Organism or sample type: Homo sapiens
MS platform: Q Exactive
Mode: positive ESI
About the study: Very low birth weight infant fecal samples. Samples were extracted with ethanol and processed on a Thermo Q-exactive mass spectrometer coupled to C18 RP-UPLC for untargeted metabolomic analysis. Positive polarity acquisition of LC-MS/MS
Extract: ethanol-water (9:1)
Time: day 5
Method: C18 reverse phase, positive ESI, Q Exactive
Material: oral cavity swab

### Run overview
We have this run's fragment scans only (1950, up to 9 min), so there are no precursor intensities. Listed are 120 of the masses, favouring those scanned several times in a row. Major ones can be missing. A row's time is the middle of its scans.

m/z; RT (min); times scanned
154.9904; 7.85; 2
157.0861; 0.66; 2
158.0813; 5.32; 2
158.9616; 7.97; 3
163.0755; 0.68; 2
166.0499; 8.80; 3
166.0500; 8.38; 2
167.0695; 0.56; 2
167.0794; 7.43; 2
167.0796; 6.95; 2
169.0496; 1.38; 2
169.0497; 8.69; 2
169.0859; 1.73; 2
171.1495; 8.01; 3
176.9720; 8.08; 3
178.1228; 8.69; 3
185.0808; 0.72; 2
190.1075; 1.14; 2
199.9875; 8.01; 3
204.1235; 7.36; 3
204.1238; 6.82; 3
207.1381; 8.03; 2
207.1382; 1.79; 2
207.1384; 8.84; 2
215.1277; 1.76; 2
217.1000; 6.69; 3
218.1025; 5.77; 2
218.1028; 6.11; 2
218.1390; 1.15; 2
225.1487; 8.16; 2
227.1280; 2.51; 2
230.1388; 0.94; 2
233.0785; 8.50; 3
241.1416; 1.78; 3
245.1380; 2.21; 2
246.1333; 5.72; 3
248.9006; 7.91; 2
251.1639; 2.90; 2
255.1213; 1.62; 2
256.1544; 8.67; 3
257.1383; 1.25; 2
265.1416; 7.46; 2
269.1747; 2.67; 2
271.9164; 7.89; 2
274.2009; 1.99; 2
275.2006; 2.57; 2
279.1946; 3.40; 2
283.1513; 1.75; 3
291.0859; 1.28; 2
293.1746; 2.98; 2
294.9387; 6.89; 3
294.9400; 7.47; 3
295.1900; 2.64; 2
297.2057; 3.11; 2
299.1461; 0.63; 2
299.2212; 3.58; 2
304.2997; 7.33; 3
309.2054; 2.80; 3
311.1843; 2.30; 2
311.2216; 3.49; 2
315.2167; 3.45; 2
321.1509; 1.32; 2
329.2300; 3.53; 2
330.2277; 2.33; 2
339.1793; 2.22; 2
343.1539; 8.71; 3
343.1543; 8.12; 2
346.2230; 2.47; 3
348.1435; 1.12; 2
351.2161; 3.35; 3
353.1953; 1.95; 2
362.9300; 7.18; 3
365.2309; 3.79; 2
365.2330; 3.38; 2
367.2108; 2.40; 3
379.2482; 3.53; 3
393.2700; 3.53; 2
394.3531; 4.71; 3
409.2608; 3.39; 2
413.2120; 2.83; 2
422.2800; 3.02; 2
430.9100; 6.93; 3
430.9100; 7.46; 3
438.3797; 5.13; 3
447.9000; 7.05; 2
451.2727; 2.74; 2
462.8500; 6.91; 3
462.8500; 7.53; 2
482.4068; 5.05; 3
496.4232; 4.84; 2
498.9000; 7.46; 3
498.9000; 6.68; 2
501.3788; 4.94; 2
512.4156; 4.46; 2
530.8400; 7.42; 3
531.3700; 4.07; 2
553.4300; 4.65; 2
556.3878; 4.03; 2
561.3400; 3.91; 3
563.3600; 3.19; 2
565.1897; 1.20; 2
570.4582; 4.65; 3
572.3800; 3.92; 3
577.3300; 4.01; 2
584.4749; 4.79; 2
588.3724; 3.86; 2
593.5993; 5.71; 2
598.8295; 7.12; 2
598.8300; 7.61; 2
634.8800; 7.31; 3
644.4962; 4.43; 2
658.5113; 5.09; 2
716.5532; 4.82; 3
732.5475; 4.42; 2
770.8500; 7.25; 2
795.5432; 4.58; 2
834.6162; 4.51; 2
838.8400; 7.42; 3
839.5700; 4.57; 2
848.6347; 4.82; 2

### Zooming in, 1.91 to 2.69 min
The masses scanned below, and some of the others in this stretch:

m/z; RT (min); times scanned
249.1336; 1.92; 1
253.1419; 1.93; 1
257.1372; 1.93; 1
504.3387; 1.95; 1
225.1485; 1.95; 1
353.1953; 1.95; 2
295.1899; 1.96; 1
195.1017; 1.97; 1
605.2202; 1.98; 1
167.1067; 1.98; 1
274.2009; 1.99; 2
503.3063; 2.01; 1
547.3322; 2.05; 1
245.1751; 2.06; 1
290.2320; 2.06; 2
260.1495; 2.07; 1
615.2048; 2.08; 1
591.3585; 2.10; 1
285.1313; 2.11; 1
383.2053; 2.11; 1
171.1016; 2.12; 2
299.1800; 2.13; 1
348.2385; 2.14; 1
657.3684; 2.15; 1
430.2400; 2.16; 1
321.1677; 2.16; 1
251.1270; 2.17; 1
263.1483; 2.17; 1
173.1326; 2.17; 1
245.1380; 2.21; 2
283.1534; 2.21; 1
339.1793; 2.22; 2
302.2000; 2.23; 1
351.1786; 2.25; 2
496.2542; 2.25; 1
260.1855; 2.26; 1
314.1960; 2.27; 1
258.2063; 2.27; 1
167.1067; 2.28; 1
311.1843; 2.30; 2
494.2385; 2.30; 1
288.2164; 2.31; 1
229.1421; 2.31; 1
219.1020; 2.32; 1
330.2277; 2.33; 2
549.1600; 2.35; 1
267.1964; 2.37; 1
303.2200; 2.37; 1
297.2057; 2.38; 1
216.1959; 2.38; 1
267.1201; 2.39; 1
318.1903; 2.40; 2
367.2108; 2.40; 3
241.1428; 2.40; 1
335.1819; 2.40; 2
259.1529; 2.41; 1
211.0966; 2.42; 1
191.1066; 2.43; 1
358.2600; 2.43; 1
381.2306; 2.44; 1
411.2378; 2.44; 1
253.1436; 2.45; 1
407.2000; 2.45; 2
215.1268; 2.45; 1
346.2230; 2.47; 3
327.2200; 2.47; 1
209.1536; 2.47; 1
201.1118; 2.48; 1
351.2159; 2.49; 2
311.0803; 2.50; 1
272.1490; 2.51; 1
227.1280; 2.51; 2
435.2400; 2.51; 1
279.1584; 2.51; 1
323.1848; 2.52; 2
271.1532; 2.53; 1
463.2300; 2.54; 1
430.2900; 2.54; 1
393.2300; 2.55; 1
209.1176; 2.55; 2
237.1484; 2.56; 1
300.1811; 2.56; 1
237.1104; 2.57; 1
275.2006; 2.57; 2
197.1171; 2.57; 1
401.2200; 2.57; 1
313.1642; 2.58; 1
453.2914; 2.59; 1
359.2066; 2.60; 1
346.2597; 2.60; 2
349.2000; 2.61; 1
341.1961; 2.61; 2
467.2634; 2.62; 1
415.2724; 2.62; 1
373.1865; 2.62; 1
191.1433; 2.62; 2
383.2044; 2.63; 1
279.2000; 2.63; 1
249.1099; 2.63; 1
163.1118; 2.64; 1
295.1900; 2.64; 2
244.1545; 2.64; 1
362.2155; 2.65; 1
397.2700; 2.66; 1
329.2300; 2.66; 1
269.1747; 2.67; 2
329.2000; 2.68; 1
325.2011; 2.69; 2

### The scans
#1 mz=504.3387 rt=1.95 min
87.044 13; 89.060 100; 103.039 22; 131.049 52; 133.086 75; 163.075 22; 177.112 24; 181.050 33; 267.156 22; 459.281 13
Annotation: Losses from the precursor: C2H7N to 459.281. Peaks explained: 181.050 C9H9O4+, 177.112 C8H17O4+, 163.075 C10H11O2+, 133.086 C6H13O3+, 131.049 C9H7O+, 89.060 C4H9O2+. C22H50NO11+; most likely C22H46O11 as [M+NH4]+. No structure assigned.
Possible structures for C22H46O11 [M+NH4]+ (probability):
CCOCCOCCOCCOCCOCCOCCOCCOCCOCCOCCO: 0.09
OCCOCCOCCOCCOCCCCOCCOCCOCCOCCOCCO: 0.06
not listed: 0.85

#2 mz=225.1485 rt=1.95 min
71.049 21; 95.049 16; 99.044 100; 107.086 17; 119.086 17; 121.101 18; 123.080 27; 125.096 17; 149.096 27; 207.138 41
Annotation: Peaks explained: 207.138 C13H19O2+, 149.096 C10H13O+, 121.101 C9H13+, 99.044 C5H7O2+. Level 3: related to the [M+H]+ ion of 7-methylidene-10-oxo-4-propan-2-ylundec-5-enoic acid, C=C(C=CC(CCC(=O)O)C(C)C)CCC(C)=O, with -C2H4 (-28.0313 Da). That gives C13H20O3 ([M+H]+). The scaffold is a hypothesis.

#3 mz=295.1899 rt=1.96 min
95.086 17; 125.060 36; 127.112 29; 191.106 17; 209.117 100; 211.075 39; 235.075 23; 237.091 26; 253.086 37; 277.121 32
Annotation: Assigned product ions: 209.117 C12H17O3+, 191.106 C12H15O2+, 127.112 C8H15O+, 125.060 C7H9O2+. C17H27O4+; most likely C17H26O4 as [M+H]+. No structure assigned.

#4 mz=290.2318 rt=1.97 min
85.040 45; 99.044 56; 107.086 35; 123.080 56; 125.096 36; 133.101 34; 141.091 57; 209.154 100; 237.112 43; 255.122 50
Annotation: Best ion formula, uncertain: C15H32NO4+.

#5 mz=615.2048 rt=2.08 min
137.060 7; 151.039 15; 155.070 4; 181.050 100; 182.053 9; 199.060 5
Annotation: Assigned ions: 181.050 C9H9O4+, 151.039 C8H7O3+, 137.060 C8H9O2+. Composition C31H35O13+; not identified further. Class: Tannins.

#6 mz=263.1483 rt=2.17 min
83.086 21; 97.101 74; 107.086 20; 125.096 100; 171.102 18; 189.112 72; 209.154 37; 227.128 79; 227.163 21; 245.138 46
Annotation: [M+H]+ of C12H22O6. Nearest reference: MG 9:1;O2; the fit is partial. Only the carbons, unsaturation and extra oxygens of the chain are known.

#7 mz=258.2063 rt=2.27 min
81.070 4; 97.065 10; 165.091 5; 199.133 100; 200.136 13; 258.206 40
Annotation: Peaks explained: 199.133 C11H19O3+, 97.065 C6H9O+. Composition C14H28NO3+; not identified further.
Possible structures for C14H28NO3 [M]+ (probability):
CC(=O)CCCCCCC(=O)OCC[N+](C)(C)C (in silico): 0.12
C[N+](C)(C)CCOC(=O)CCCCCCCC=O (in silico): 0.05
not listed: 0.83

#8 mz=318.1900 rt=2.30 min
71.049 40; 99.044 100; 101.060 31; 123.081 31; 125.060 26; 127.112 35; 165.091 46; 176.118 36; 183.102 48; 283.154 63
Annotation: Fragments: 283.154 C15H23O5+, 183.102 C10H15O3+, 99.044 C5H7O2+. C15H28NO6+; most likely C15H24O6 as [M+NH4]+. No structure assigned.

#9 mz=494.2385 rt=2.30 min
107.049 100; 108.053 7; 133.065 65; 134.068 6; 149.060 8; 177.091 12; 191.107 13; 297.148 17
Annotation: 1,7-bis(4-hydroxyphenyl)-5-[(2R,3R,4S,5S,6R)-3,4,5-trihydroxy-6-(hydroxymethyl)oxan-2-yl]oxyheptan-3-one, C25H32O9, [M+NH4]+, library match (level 2). SMILES O=C(CCc1ccc(O)cc1)CC(CCc1ccc(O)cc1)OC1OC(CO)C(O)C(O)C1O No standard was run, so an isomer is possible.

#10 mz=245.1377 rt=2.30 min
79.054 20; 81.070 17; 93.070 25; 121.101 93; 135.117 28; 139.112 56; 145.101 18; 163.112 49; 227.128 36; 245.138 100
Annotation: Elutes with scan 6, and together they fit one molecule, C12H22O6, as [M+H]+ there and [M+H-H2O]+ here. That would make the ion C12H21O5+.
Possible structures for C12H20O5 [M+H]+ (probability):
Pandangolide 1a, CC1CCCCCC(O)C(=O)C(O)CC(=O)O1: 0.09
6-[5-(carboxymethyl)oxolan-2-yl]hexanoic acid, O=C(O)CCCCCC1CCC(CC(=O)O)O1: 0.05
O=C(O)CCCCCCCC1OC(=O)CC1O: 0.03
not listed: 0.83

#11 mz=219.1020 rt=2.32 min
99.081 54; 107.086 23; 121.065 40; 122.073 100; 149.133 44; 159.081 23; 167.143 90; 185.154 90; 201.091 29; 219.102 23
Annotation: Assigned ions: 121.065 C8H9O+, 99.081 C6H11O+. Composition C13H15O3+; not identified further.

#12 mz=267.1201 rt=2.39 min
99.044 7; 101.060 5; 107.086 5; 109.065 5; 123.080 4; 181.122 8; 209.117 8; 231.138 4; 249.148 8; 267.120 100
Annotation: C12H20NaO5+; most likely C12H20O5 as [M+Na]+. No structure assigned.

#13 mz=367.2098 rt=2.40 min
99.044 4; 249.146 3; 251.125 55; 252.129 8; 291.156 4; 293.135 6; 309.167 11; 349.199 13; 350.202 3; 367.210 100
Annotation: Likely magnesium adduct ion: MgC16H36O5Cl+.

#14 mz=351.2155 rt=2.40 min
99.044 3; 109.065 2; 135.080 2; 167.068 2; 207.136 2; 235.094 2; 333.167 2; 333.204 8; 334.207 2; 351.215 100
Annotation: Best ion formula, uncertain: C20H31O5+. A better scan would help confirm this.

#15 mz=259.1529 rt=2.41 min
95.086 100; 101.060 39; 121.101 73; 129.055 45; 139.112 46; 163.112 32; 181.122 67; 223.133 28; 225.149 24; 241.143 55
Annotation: Losses from the precursor: H2O to 241.143, 2 H2O to 223.133. C13H23O5+; most likely C13H22O5 as [M+H]+. No structure assigned.
Possible structures for C13H22O5 [M+H]+ (probability):
10-(oxiran-2-ylmethoxy)-10-oxodecanoic acid, O=C(O)CCCCCCCCC(=O)OCC1CO1: 0.09
O=C1CCCCCCCCC(=O)OCC(O)CO1 (in silico): 0.03
not listed: 0.88

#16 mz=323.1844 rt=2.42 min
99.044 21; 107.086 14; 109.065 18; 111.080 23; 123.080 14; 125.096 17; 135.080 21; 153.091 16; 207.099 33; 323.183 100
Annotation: Low-mass fragments fit 135.080 C9H11O+, 111.080 C7H11O+, 109.065 C7H9O+, 107.086 C8H11+, 99.044 C5H7O2+. Formula candidates: C16H28NaO5+ 0.14.

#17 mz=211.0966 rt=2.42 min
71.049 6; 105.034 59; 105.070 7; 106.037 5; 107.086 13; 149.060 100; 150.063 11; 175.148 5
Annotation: Fragments: 149.060 C9H9O2+, 107.086 C8H11+, 105.034 C7H5O+. Tentatively 2-(2-Hydroxyethoxy)ethyl benzoate, O=C(OCCOCCO)c1ccccc1 or a related isomer (C11H14O4, [M+H]+).
Possible structures for C11H14O4 [M+H]+ (probability):
2-(2-Hydroxyethoxy)ethyl benzoate, O=C(OCCOCCO)c1ccccc1: 0.43
not listed: 0.57

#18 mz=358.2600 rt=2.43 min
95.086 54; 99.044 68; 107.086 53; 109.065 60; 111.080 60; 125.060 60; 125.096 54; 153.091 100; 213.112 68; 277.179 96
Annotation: Fragment formulas: 277.179 C17H25O3+, 213.112 C11H17O4+, 153.091 C9H13O2+, 99.044 C5H7O2+. C19H36NO5+; most likely C19H32O5 as [M+NH4]+. No structure assigned.

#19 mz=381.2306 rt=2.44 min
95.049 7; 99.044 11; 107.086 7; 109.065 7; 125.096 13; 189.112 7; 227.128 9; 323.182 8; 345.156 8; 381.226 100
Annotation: Formula candidates: C18H37O6S+ 0.87. If right, neutral C18H36O6S, [M+H]+. Under C18H37O6S+: assigned ions: 189.112 C9H17O4+, 109.065 C7H9O+, 107.086 C8H11+, 99.044 C5H7O2+, 95.049 C6H7O+.

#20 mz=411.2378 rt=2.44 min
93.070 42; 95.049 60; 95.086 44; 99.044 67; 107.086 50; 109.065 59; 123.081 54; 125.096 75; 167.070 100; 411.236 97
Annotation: Low-mass fragments fit 109.065 C7H9O+, 107.086 C8H11+, 99.044 C5H7O2+, 95.086 C7H11+, 95.049 C6H7O+. Formula candidates: C22H35O7+ 0.84. If right, neutral C22H34O7, [M+H]+. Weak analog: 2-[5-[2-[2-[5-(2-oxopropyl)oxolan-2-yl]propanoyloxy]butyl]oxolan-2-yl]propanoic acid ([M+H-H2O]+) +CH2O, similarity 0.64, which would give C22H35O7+.

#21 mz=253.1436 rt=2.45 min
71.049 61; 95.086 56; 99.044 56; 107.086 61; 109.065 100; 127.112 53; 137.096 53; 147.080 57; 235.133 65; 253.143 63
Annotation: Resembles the [M+H-H2O]+ spectrum of artemisinin (CC1CCC2C(C)C(=O)OC3OC4(C)CCC1C32OO4, m/z 265.1434); the precursor differs by -C. Ion formula C14H21O4+. The formula is firmer than the structure.

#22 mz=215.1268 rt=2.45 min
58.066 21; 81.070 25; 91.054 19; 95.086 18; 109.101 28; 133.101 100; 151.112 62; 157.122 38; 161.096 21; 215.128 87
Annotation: Losses from the precursor: 3 H2O to 161.096, CH2O2 + H2O to 151.112. Low-mass fragments fit 157.122 C9H17O2+, 151.112 C10H15O+, 109.101 C8H13+, 81.070 C6H9+, 58.066 C3H8N+.

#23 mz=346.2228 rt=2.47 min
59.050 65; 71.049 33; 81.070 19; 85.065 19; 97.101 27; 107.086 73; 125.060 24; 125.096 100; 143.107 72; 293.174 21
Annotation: C17H32NO6+; most likely C17H28O6 as [M+NH4]+. No structure assigned.

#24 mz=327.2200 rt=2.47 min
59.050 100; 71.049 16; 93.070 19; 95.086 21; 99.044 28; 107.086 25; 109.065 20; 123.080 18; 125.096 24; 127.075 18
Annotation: Low-mass fragments fit 109.065 C7H9O+, 107.086 C8H11+, 99.044 C5H7O2+, 95.086 C7H11+, 59.050 C3H7O+.

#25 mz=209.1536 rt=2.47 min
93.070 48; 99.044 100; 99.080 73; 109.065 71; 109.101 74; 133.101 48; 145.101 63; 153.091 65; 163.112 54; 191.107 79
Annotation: Losses from the precursor: C2H6O to 163.112, C4H8 to 153.091. Assigned ions: 109.101 C8H13+, 99.044 C5H7O2+. C13H21O2+; most likely C13H20O2 as [M+H]+. No structure assigned.

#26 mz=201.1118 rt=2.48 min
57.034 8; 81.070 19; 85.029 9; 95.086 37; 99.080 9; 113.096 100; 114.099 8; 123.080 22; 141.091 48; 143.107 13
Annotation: Losses from the precursor: C2H4O2 to 141.091. C10H17O4+; most likely C10H16O4 as [M+H]+. No structure assigned.

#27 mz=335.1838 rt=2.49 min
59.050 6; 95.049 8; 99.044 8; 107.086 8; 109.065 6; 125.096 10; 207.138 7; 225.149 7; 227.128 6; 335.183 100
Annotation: Fragments: 225.149 C13H21O3+, 107.086 C8H11+, 99.044 C5H7O2+, 95.049 C6H7O+. Best ion formula, uncertain: C17H28NaO5+.

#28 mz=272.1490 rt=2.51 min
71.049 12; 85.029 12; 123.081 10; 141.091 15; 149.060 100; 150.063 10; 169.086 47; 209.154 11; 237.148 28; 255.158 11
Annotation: Fragments: 169.086 C9H13O3+, 149.060 C9H9O2+, 141.091 C8H13O2+, 85.029 C4H5O2+, 71.049 C4H7O+. Tentatively 2-[2-(2-hydroxyethoxy)ethoxy]ethyl benzoate, O=C(OCCOCCOCCO)c1ccccc1 (C13H18O5, [M+NH4]+).
Possible structures for C13H18O5 [M+NH4]+ (probability):
2-[2-(2-hydroxyethoxy)ethoxy]ethyl benzoate, O=C(OCCOCCOCCO)c1ccccc1: 0.56
not listed: 0.44

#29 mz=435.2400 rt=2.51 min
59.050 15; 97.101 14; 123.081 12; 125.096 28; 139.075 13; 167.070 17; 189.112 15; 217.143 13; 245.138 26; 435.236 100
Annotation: Low-mass fragments fit 97.101 C7H13+, 59.050 C3H7O+.

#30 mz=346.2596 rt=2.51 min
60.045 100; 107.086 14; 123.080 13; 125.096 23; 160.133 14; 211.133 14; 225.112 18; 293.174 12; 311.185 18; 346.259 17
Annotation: Best ion formula, uncertain: C18H36NO5+. A better scan would help confirm this.

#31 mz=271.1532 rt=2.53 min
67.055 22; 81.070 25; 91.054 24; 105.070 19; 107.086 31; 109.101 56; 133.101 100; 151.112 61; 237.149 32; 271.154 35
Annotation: Losses from the precursor: C6H10O5 to 109.101. Best ion formula, uncertain: C14H23O5+. A better scan would help confirm this.

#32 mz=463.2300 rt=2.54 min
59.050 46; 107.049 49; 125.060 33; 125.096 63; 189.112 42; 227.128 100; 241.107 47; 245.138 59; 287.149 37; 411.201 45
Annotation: Best ion formula, uncertain: C25H35O8+. A better scan would help confirm this.

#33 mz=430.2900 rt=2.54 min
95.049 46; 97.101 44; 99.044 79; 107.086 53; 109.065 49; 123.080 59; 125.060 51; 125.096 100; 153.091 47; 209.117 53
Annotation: Low-mass fragments fit 125.060 C7H9O2+, 109.065 C7H9O+, 107.086 C8H11+, 99.044 C5H7O2+, 95.049 C6H7O+. Formula candidates: C21H40N3O6+ 0.09.

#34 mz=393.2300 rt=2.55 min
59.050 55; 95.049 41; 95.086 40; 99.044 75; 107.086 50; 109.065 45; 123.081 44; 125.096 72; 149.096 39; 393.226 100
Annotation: Low-mass fragments fit 109.065 C7H9O+, 107.086 C8H11+, 99.044 C5H7O2+, 95.049 C6H7O+, 59.050 C3H7O+. Formula candidates: C22H34ClN2O2+ 0.32; C23H29N4O2+ 0.08.

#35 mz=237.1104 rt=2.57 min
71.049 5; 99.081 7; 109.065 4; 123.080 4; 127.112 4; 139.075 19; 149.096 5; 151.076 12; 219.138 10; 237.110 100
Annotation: Best ion formula, uncertain: C11H18NaO4+. Another ion of the same compound would help confirm this.

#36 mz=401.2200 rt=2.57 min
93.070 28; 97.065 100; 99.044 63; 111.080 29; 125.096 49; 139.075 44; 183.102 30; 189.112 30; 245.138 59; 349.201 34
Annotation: Low-mass fragments fit 111.080 C7H11O+, 99.044 C5H7O2+, 97.065 C6H9O+, 93.070 C7H9+. Formula candidates: C24H30N2NaO2+ 0.08.

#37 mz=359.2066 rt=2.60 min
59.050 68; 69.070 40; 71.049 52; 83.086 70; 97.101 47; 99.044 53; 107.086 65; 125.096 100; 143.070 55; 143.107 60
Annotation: C18H31O7+; most likely C18H30O7 as [M+H]+. No structure assigned.

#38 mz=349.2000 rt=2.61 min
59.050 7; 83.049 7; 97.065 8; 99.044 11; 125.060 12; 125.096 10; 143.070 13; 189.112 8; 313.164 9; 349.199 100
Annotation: Best ion formula, uncertain: C20H29O5+. A better scan would help confirm this.

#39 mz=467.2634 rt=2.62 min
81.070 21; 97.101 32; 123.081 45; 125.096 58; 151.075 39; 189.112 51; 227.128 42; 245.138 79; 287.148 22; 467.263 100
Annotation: Best ion formula, uncertain: C23H40NaO8+. A better scan would help confirm this.

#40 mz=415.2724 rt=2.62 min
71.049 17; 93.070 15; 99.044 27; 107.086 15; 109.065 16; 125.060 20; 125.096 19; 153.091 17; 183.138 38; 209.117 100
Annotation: Low-mass fragments fit 125.060 C7H9O2+, 109.065 C7H9O+, 99.044 C5H7O2+, 93.070 C7H9+, 71.049 C4H7O+.

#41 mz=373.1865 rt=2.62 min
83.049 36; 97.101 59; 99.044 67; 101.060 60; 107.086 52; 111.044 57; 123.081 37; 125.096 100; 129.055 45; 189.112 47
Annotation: Low-mass fragments fit 111.044 C6H7O2+, 107.086 C8H11+, 101.060 C5H9O2+, 99.044 C5H7O2+, 97.101 C7H13+. Formula candidates: C18H29O8+ 0.62.

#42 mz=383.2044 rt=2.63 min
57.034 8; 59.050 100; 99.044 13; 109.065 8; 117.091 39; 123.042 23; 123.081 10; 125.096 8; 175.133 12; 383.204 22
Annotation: Best ion formula, uncertain: C18H32NaO7+. Another ion of the same compound would help confirm this.

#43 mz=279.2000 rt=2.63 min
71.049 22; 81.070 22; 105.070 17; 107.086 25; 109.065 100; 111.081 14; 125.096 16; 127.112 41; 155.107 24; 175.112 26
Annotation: Low-mass fragments fit 71.049 C4H7O+.

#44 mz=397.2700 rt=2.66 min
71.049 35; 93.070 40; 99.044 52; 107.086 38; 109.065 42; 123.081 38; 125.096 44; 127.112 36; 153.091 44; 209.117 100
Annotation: Low-mass fragments fit 127.112 C8H15O+, 109.065 C7H9O+, 107.086 C8H11+, 99.044 C5H7O2+, 93.070 C7H9+.

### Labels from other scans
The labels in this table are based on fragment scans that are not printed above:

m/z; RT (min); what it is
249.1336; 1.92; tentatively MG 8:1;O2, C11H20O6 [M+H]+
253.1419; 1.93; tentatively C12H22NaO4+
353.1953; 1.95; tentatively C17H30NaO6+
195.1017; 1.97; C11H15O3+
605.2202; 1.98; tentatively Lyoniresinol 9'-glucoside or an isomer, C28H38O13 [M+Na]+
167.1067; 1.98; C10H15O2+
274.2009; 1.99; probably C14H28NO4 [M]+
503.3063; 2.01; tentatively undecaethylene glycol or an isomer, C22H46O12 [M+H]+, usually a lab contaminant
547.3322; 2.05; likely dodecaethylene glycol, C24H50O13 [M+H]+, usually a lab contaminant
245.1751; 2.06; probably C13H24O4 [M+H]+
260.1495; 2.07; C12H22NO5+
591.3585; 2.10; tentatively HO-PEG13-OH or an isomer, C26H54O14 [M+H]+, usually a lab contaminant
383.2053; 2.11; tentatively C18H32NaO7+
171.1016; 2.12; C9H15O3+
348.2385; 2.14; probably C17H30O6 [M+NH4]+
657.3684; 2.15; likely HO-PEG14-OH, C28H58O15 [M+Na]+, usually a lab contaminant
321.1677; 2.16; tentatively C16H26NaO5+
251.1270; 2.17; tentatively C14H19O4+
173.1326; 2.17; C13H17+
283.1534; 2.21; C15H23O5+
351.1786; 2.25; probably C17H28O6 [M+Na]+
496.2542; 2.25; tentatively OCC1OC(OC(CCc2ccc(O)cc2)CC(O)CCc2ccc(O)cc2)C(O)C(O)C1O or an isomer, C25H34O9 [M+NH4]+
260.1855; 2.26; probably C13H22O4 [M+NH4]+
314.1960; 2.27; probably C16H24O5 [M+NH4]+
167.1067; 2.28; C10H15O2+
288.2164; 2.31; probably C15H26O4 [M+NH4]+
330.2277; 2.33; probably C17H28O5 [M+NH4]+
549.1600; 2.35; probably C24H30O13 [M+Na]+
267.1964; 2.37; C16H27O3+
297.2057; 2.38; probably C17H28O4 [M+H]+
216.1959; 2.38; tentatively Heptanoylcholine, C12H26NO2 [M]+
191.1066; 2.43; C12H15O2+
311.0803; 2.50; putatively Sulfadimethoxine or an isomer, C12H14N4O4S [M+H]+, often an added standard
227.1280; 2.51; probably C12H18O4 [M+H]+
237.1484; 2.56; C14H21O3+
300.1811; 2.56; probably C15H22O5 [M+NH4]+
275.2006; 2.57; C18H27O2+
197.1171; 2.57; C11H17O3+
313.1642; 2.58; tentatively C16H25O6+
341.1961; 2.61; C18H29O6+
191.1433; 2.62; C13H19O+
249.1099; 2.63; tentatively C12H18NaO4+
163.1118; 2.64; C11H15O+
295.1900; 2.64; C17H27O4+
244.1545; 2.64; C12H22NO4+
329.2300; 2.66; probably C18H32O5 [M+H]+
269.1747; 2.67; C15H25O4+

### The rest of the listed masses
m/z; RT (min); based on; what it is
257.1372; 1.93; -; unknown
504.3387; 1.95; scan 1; probably C22H46O11 [M+NH4]+, in a PEG-type series, so probably a contaminant
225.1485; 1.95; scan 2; probably C13H20O3 [M+H]+
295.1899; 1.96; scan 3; probably C17H26O4 [M+H]+
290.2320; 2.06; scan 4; tentatively C15H32NO4+
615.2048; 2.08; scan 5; C31H35O13+
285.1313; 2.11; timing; probably [M+Na]+ of the molecule that gives 263.1483 (tentatively MG 9:1;O2 or an isomer)
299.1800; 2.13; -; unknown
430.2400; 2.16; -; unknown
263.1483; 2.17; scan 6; tentatively MG 9:1;O2 or an isomer, C12H22O6 [M+H]+
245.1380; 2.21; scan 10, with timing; probably [M+H-H2O]+ of the molecule that gives 263.1483 (tentatively MG 9:1;O2 or an isomer)
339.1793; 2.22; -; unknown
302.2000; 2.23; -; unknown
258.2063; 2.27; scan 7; C14H28NO3+
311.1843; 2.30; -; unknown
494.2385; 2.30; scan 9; putatively 1,7-bis(4-hydroxyphenyl)-5-[(2R,3R,4S,5S,6R)-3,4,5-trihydroxy-6-(hydroxymethyl)oxan-2-yl]oxyheptan-3-one or an isomer, C25H32O9 [M+NH4]+
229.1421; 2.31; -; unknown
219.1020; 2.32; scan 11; C13H15O3+
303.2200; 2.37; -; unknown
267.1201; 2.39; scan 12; probably C12H20O5 [M+Na]+
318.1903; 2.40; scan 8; probably C15H24O6 [M+NH4]+
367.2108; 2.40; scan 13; probably a magnesium adduct ion
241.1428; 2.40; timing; probably [M+H-H2O]+ of the molecule that gives 259.1529 (C13H22O5)
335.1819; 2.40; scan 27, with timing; probably [M+Na]+ of the molecule that gives 330.2277 (C17H28O5)
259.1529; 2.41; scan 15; probably C13H22O5 [M+H]+
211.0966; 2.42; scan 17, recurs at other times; tentatively 2-(2-Hydroxyethoxy)ethyl benzoate or an isomer, C11H14O4 [M+H]+, usually a lab contaminant (perhaps background, or a peak's tail)
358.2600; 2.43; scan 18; probably C19H32O5 [M+NH4]+
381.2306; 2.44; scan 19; unknown
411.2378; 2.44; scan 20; unknown
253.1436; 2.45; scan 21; C14H21O4+
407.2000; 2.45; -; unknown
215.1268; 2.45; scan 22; unknown
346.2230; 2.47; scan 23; probably C17H28O6 [M+NH4]+
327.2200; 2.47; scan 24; unknown
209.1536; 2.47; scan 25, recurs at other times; probably C13H20O2 [M+H]+ (perhaps background, or a peak's tail)
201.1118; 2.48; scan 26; probably C10H16O4 [M+H]+
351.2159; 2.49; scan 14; tentatively C20H31O5+
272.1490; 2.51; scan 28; tentatively 2-[2-(2-hydroxyethoxy)ethoxy]ethyl benzoate, C13H18O5 [M+NH4]+, usually a lab contaminant
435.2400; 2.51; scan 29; unknown
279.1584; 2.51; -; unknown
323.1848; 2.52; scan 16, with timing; probably [M+H-2H2O]+ of the molecule that gives 359.2066 (C18H30O7)
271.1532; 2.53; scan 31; tentatively C14H23O5+
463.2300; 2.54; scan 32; tentatively C25H35O8+
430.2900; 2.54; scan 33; unknown
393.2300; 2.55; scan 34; unknown
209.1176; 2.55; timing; probably [M+H-H2O]+ of the molecule that gives 227.1280 (C12H18O4)
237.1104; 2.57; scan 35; tentatively C11H18NaO4+
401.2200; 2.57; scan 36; unknown
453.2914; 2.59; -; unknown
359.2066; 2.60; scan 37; probably C18H30O7 [M+H]+
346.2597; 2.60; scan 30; tentatively C18H36NO5+
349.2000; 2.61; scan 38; tentatively C20H29O5+
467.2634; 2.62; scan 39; tentatively C23H40NaO8+
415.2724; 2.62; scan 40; unknown
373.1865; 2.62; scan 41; unknown
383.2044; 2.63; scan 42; tentatively C18H32NaO7+
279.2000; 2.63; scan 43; unknown
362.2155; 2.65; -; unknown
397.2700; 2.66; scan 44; unknown
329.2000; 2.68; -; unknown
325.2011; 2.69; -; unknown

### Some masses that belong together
- At 2.17 min, 3 masses probably come from one molecule, tentatively MG 9:1;O2 or an isomer (C12H22O6): 263.1483 [M+H]+, 285.1313 [M+Na]+ and 245.1380 [M+H-H2O]+.
- At 2.33 min, 2 masses probably come from one molecule, C17H28O5: 330.2277 [M+NH4]+ and 335.1819 [M+Na]+.
- At 2.41 min, 2 masses probably come from one molecule, C13H22O5: 259.1529 [M+H]+ and 241.1428 [M+H-H2O]+.
- At 2.51 min, 2 masses probably come from one molecule, C12H18O4: 227.1280 [M+H]+ and 209.1176 [M+H-H2O]+.
- At 2.60 min, 2 masses probably come from one molecule, C18H30O7: 359.2066 [M+H]+ and 323.1848 [M+H-2H2O]+.